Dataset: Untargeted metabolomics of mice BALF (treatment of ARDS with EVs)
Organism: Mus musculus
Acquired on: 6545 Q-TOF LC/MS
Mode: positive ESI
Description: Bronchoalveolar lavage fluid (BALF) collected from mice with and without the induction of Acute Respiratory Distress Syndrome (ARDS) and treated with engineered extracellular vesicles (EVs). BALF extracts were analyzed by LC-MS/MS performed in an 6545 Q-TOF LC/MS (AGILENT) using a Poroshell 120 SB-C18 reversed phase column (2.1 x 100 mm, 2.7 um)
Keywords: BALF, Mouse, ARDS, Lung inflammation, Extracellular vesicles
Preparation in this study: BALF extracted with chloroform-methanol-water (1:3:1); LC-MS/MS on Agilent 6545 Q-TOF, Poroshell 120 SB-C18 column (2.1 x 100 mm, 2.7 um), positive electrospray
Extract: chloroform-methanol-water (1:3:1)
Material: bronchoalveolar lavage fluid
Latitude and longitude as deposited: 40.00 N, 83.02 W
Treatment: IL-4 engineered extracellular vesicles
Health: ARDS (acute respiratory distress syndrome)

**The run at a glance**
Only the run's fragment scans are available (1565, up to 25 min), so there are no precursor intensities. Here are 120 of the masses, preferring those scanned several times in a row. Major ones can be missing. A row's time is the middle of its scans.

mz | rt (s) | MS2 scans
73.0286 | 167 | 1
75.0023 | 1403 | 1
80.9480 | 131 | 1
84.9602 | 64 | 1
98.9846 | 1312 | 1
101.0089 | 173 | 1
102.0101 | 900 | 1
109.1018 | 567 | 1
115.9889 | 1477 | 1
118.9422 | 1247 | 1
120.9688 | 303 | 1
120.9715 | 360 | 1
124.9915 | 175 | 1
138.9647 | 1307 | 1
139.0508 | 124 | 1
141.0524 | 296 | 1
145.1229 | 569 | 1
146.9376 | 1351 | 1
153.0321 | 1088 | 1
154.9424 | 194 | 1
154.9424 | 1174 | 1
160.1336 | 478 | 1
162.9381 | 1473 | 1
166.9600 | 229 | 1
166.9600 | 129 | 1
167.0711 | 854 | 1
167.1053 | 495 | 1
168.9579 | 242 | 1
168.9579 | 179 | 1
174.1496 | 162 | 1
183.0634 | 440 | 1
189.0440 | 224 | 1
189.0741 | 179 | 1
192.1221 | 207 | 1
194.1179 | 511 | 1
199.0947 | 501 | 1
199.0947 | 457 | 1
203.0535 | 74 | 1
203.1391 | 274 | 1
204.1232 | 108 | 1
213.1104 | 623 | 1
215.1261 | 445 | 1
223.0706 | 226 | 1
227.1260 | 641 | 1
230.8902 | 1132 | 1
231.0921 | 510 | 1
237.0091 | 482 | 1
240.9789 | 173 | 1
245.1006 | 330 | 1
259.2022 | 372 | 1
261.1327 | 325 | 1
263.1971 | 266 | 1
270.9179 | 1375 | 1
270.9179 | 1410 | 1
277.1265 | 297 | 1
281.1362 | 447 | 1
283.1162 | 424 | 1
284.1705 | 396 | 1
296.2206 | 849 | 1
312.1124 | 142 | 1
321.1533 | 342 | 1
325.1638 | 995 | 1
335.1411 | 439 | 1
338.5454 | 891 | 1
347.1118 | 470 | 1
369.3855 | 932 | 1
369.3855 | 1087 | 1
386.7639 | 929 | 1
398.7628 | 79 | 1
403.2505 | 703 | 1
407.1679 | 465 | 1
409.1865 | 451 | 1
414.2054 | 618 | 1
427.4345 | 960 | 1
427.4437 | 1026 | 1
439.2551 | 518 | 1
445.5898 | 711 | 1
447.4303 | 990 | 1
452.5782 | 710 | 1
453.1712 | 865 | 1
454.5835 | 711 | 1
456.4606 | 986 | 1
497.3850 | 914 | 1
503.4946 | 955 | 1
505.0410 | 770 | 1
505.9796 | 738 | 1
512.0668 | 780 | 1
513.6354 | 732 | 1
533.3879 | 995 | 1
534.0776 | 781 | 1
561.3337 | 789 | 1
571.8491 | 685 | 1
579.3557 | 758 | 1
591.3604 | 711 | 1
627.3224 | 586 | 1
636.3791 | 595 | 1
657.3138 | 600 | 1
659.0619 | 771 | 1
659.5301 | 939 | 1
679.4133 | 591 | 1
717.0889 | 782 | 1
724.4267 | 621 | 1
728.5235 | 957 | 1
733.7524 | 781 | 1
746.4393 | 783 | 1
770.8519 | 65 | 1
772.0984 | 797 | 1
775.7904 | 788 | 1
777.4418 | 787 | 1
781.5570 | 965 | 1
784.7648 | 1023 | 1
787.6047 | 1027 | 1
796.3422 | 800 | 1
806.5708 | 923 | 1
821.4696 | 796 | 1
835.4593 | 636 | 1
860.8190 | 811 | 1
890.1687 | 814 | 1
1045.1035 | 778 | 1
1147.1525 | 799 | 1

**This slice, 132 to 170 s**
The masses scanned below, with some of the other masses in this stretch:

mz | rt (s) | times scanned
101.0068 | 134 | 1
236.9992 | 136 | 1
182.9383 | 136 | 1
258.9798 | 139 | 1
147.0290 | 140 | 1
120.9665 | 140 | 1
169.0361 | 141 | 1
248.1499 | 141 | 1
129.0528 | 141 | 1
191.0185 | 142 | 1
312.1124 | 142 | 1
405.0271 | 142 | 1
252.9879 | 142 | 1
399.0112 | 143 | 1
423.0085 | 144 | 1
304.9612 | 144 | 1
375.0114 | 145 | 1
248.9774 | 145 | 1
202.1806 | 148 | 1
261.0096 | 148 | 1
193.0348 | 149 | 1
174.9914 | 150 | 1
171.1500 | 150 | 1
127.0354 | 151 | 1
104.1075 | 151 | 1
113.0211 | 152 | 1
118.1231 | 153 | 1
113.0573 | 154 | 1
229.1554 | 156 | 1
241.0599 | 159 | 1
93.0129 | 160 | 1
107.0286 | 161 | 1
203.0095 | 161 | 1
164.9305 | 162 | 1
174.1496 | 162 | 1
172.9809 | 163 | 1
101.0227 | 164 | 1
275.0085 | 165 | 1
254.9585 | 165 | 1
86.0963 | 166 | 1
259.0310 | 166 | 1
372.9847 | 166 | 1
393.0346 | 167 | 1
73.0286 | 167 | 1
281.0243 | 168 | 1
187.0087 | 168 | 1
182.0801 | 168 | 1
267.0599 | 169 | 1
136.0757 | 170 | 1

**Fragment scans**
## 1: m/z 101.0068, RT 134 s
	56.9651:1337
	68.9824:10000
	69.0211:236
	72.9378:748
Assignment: Likely inorganic or metal-containing ion.

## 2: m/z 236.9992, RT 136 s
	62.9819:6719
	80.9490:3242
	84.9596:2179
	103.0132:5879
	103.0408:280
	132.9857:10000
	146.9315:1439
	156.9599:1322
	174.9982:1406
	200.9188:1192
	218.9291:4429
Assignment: Likely inorganic or metal-containing ion.

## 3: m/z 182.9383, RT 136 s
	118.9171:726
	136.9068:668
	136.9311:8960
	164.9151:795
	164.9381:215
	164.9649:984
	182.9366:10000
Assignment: Likely inorganic or metal-containing ion.

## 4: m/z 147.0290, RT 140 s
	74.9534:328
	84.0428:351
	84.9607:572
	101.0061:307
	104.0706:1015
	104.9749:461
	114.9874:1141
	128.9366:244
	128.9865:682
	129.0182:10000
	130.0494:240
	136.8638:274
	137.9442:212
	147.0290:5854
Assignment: Likely Acetonedicarboxylic acid, O=C(O)CC(=O)CC(=O)O (C5H6O5, [M+H]+). This scan alone may not settle the call.
Chance of each structure for C5H6O5 [M+H]+:
Acetonedicarboxylic acid, O=C(O)CC(=O)CC(=O)O 0.70
something else 0.30
Assigned peaks:
129.0182 = C5H5O4+ loss of H2O
147.0290 = precursor

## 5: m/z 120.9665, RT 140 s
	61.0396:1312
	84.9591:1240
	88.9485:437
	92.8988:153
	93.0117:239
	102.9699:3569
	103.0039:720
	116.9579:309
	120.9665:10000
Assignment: Likely inorganic or metal-containing ion.

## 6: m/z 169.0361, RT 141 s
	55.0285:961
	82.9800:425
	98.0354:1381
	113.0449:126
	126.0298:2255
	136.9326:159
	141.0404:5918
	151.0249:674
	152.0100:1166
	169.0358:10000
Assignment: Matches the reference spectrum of Uric acid. Formula C5H4N4O3, ion [M+H]+, structure O=c1[nH]c(=O)c2[nH]c(=O)[nH]c2[nH]1.
Assigned peaks:
55.0285 = C2H3N2+
98.0354 = C3H4N3O+ loss of C2HNO2
126.0298 = C4H4N3O2+ loss of HNCO
141.0404 = C4H5N4O2+ loss of CO
151.0249 = C5H3N4O2+ loss of H2O
169.0358 = precursor

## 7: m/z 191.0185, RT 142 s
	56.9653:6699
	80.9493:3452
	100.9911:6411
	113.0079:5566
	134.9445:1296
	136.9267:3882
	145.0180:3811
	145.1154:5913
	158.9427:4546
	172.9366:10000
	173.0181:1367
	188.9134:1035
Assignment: Elutes with scan 6, and together they fit one molecule, C5H4N4O3, as [M+H]+ there and [M+Na]+ here. From this scan alone: Best ion formula, uncertain: C6H7O7+. This scan alone may not settle the call. Much of the strong signal is not assigned to this ion.

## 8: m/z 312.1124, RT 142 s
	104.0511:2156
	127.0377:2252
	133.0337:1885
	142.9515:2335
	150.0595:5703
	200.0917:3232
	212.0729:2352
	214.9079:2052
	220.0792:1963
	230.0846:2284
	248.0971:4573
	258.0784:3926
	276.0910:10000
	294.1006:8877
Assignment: Best ion formula, uncertain: C11H22NO7S+.
Assigned peaks:
150.0595 = C5H12NO2S+
200.0917 = C9H14NO4+
230.0846 = C10H16NO3S+
276.0910 = C11H18NO5S+ loss of 2 H2O
294.1006 = C11H20NO6S+ loss of H2O

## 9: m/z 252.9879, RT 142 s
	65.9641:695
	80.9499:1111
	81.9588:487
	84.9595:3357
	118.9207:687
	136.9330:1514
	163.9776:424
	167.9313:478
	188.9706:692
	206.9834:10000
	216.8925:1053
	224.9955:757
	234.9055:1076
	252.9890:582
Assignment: Likely inorganic or metal-containing ion.

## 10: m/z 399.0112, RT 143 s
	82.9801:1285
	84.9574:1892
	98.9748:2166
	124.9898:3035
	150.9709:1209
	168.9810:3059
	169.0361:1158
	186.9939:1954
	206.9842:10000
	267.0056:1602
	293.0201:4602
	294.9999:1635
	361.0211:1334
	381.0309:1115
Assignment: Tentative formulas, best first: C9H13N4O10P2+ 0.51. If right, neutral C9H12N4O10P2, [M+H]+. If C9H13N4O10P2+: fragment formulas: 293.0201 C7H11N4O5P2+, 267.0056 C5H9N4O5P2+, 169.0361 C5H5N4O3+, 150.9709 C3H5O3P2+.

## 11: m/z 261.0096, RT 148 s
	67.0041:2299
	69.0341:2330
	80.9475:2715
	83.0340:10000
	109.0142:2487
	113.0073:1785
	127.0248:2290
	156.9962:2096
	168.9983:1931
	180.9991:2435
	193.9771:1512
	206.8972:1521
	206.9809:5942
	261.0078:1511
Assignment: Unassigned.

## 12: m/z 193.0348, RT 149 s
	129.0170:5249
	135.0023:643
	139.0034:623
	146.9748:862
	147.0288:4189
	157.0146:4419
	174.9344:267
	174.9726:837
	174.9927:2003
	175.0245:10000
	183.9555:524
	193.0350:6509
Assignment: [M+H]+, C6H8O7, O=C(O)CC(O)(CC(=O)O)C(=O)O, Citric acid [level 2].
Assigned peaks:
147.0288 = C5H7O5+ loss of CH2O2
175.0245 = C6H7O6+ loss of H2O
193.0350 = precursor

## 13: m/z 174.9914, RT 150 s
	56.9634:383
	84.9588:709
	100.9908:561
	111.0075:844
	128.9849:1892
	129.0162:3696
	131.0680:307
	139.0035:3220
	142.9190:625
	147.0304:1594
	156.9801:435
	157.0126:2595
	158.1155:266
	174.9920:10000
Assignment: Losses from the precursor: H2O to 156.9801, CH2O2 to 128.9849, C2H2O3 to 100.9908.

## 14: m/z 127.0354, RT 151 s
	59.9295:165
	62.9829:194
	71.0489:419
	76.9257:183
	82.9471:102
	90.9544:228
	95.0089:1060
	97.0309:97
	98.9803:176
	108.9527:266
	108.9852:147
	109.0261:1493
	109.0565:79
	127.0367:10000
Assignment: Likely magnesium adduct ion: MgC3H7N2O2+. This scan alone may not settle the call.

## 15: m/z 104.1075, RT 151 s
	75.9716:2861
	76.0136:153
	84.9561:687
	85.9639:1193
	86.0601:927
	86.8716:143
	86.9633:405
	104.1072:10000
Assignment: Best ion formula, uncertain: C5H14NO+.

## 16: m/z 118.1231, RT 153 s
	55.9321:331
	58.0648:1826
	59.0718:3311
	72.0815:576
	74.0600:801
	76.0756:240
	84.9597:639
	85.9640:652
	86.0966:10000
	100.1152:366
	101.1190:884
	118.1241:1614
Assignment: Composition C6H16NO+; not identified further.
Chance of each structure for C6H15NO [M+H]+:
N,N-diethylethanamine oxide, CC[N+]([O-])(CC)CC 0.11
something else 0.89
Assigned peaks:
58.0648 = C3H8N+ loss of C3H8O
72.0815 = C4H10N+ loss of C2H6O
74.0600 = C3H8NO+ loss of C3H8
86.0966 = C5H12N+ loss of CH4O
118.1241 = precursor

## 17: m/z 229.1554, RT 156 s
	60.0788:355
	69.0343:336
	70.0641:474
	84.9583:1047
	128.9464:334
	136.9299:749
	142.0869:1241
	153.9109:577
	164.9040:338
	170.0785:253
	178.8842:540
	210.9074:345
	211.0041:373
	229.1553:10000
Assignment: Best ion formula, uncertain: C11H21N2O3+. The call may need more than this one scan.

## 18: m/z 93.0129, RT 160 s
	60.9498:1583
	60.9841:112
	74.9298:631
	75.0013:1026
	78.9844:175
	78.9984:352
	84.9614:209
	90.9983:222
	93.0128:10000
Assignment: Likely inorganic or metal-containing ion. This scan alone may not settle the call.

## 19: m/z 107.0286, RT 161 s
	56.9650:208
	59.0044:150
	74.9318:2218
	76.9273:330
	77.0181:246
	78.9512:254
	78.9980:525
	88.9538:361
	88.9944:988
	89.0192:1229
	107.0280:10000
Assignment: Losses from the precursor: C2H4 to 78.9980, CH2O to 77.0181.

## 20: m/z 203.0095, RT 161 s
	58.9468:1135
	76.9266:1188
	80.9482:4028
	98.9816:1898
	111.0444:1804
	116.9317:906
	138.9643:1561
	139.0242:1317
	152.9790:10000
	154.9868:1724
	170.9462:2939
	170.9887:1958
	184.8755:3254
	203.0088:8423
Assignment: Likely inorganic or metal-containing ion.

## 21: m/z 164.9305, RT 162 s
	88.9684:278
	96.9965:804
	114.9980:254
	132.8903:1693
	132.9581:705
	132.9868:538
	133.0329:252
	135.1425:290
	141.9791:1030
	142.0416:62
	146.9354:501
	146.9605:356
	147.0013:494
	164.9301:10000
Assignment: Likely inorganic or metal-containing ion.

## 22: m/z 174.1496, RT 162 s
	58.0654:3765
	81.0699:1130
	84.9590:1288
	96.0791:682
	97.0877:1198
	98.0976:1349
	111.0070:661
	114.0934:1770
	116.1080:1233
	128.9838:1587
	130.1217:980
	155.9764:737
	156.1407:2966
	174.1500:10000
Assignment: Composition C9H20NO2+; not identified further.

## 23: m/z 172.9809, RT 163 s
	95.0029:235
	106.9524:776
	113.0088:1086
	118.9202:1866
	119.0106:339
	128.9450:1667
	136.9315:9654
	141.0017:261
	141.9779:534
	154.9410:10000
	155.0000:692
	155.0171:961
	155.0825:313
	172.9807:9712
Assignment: Likely inorganic or metal-containing ion.

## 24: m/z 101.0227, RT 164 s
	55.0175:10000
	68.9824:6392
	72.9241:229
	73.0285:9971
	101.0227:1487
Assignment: Losses from the precursor: CO to 73.0285, CH2O2 to 55.0175.

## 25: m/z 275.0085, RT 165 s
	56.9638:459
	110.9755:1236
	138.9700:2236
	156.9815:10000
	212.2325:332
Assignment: Likely inorganic or metal-containing ion.

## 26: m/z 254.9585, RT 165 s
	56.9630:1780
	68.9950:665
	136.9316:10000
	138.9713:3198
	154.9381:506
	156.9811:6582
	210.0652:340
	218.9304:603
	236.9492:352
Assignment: Likely inorganic or metal-containing ion.

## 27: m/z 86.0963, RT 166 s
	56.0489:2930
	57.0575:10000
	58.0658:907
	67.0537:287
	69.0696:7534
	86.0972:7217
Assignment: Likely formula C5H11N ([M+H]+, ion C5H12N+).
Chance of each structure for C5H11N [M+H]+:
pentan-2-imine, CCCC(C)=N 0.12
2-methylbutan-1-imine, CCC(C)C=N 0.07
something else 0.81
Assigned peaks:
56.0489 = C3H6N+ loss of C2H6
58.0658 = C3H8N+ loss of C2H4
69.0696 = C5H9+ loss of NH3
86.0972 = precursor

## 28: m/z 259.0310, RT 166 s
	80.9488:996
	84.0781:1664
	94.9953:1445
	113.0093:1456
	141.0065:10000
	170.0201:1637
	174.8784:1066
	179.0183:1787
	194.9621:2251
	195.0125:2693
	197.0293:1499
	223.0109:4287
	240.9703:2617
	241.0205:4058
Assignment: Losses from the precursor: H2O to 241.0205.

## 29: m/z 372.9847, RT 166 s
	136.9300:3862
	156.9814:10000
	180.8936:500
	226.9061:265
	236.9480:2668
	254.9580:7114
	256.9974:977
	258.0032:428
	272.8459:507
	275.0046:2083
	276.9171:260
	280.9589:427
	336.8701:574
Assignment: Likely inorganic or metal-containing ion.

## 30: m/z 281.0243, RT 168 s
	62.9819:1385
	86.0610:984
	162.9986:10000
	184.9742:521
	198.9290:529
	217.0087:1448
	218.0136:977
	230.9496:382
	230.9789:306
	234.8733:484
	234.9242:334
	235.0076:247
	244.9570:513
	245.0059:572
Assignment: Losses from the precursor: CH2O2 + H2O to 217.0087.

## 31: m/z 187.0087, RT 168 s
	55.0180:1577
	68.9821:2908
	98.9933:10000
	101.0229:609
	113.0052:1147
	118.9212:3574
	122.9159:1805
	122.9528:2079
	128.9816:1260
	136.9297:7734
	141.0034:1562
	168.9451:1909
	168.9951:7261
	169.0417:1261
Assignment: Losses from the precursor: CH2O2 to 141.0034.

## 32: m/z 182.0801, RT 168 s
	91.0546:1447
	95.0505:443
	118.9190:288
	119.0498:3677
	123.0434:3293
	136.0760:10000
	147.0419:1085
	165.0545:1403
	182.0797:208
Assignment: Losses from the precursor: H2O + NH3 to 147.0419.

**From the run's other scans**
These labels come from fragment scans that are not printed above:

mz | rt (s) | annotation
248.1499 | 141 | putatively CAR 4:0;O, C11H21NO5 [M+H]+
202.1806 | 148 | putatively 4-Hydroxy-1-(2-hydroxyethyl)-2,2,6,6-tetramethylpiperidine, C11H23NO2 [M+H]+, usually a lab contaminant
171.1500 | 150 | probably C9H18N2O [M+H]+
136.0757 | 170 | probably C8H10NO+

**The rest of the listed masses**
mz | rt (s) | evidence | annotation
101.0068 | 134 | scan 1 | probably an inorganic or metal-containing ion
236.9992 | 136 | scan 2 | probably an inorganic or metal-containing ion
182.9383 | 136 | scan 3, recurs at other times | probably an inorganic or metal-containing ion (perhaps background, or a peak's tail)
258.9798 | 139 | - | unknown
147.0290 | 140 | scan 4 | likely Acetonedicarboxylic acid, C5H6O5 [M+H]+
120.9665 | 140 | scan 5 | probably an inorganic or metal-containing ion
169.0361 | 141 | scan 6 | putatively Uric acid, C5H4N4O3 [M+H]+
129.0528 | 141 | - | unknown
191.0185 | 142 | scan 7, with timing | tentatively C6H7O7+ (the spectrum may be mixed), though it may just be [M+Na]+ of the molecule that gives 169.0361 (putatively Uric acid)
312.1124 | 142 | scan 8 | tentatively C11H22NO7S+
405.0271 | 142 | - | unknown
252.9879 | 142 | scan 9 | probably an inorganic or metal-containing ion
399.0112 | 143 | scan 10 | unknown
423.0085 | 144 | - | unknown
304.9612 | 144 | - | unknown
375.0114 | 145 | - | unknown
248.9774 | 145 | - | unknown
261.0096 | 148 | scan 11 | unknown
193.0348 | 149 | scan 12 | putatively Citric acid, C6H8O7 [M+H]+
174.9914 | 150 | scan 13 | unknown
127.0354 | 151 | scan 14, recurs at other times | probably a magnesium adduct ion (perhaps background, or a peak's tail)
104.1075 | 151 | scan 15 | tentatively C5H14NO+
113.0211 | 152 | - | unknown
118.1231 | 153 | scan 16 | C6H16NO+
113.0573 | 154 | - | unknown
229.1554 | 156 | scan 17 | tentatively C11H21N2O3+
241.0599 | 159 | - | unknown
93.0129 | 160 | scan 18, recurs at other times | probably an inorganic or metal-containing ion (perhaps background, or a peak's tail)
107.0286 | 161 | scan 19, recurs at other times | unknown (perhaps background, or a peak's tail)
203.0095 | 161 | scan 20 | probably an inorganic or metal-containing ion
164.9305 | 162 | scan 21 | probably an inorganic or metal-containing ion
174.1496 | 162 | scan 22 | probably C9H20NO2+
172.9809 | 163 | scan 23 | probably an inorganic or metal-containing ion
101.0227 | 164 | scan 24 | unknown
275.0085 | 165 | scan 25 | probably an inorganic or metal-containing ion
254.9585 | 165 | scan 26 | probably an inorganic or metal-containing ion
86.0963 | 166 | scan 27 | probably C5H11N [M+H]+
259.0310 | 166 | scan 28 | unknown
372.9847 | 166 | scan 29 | probably an inorganic or metal-containing ion
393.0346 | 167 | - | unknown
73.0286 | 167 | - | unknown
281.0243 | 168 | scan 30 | unknown
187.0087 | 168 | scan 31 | unknown
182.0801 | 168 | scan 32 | unknown
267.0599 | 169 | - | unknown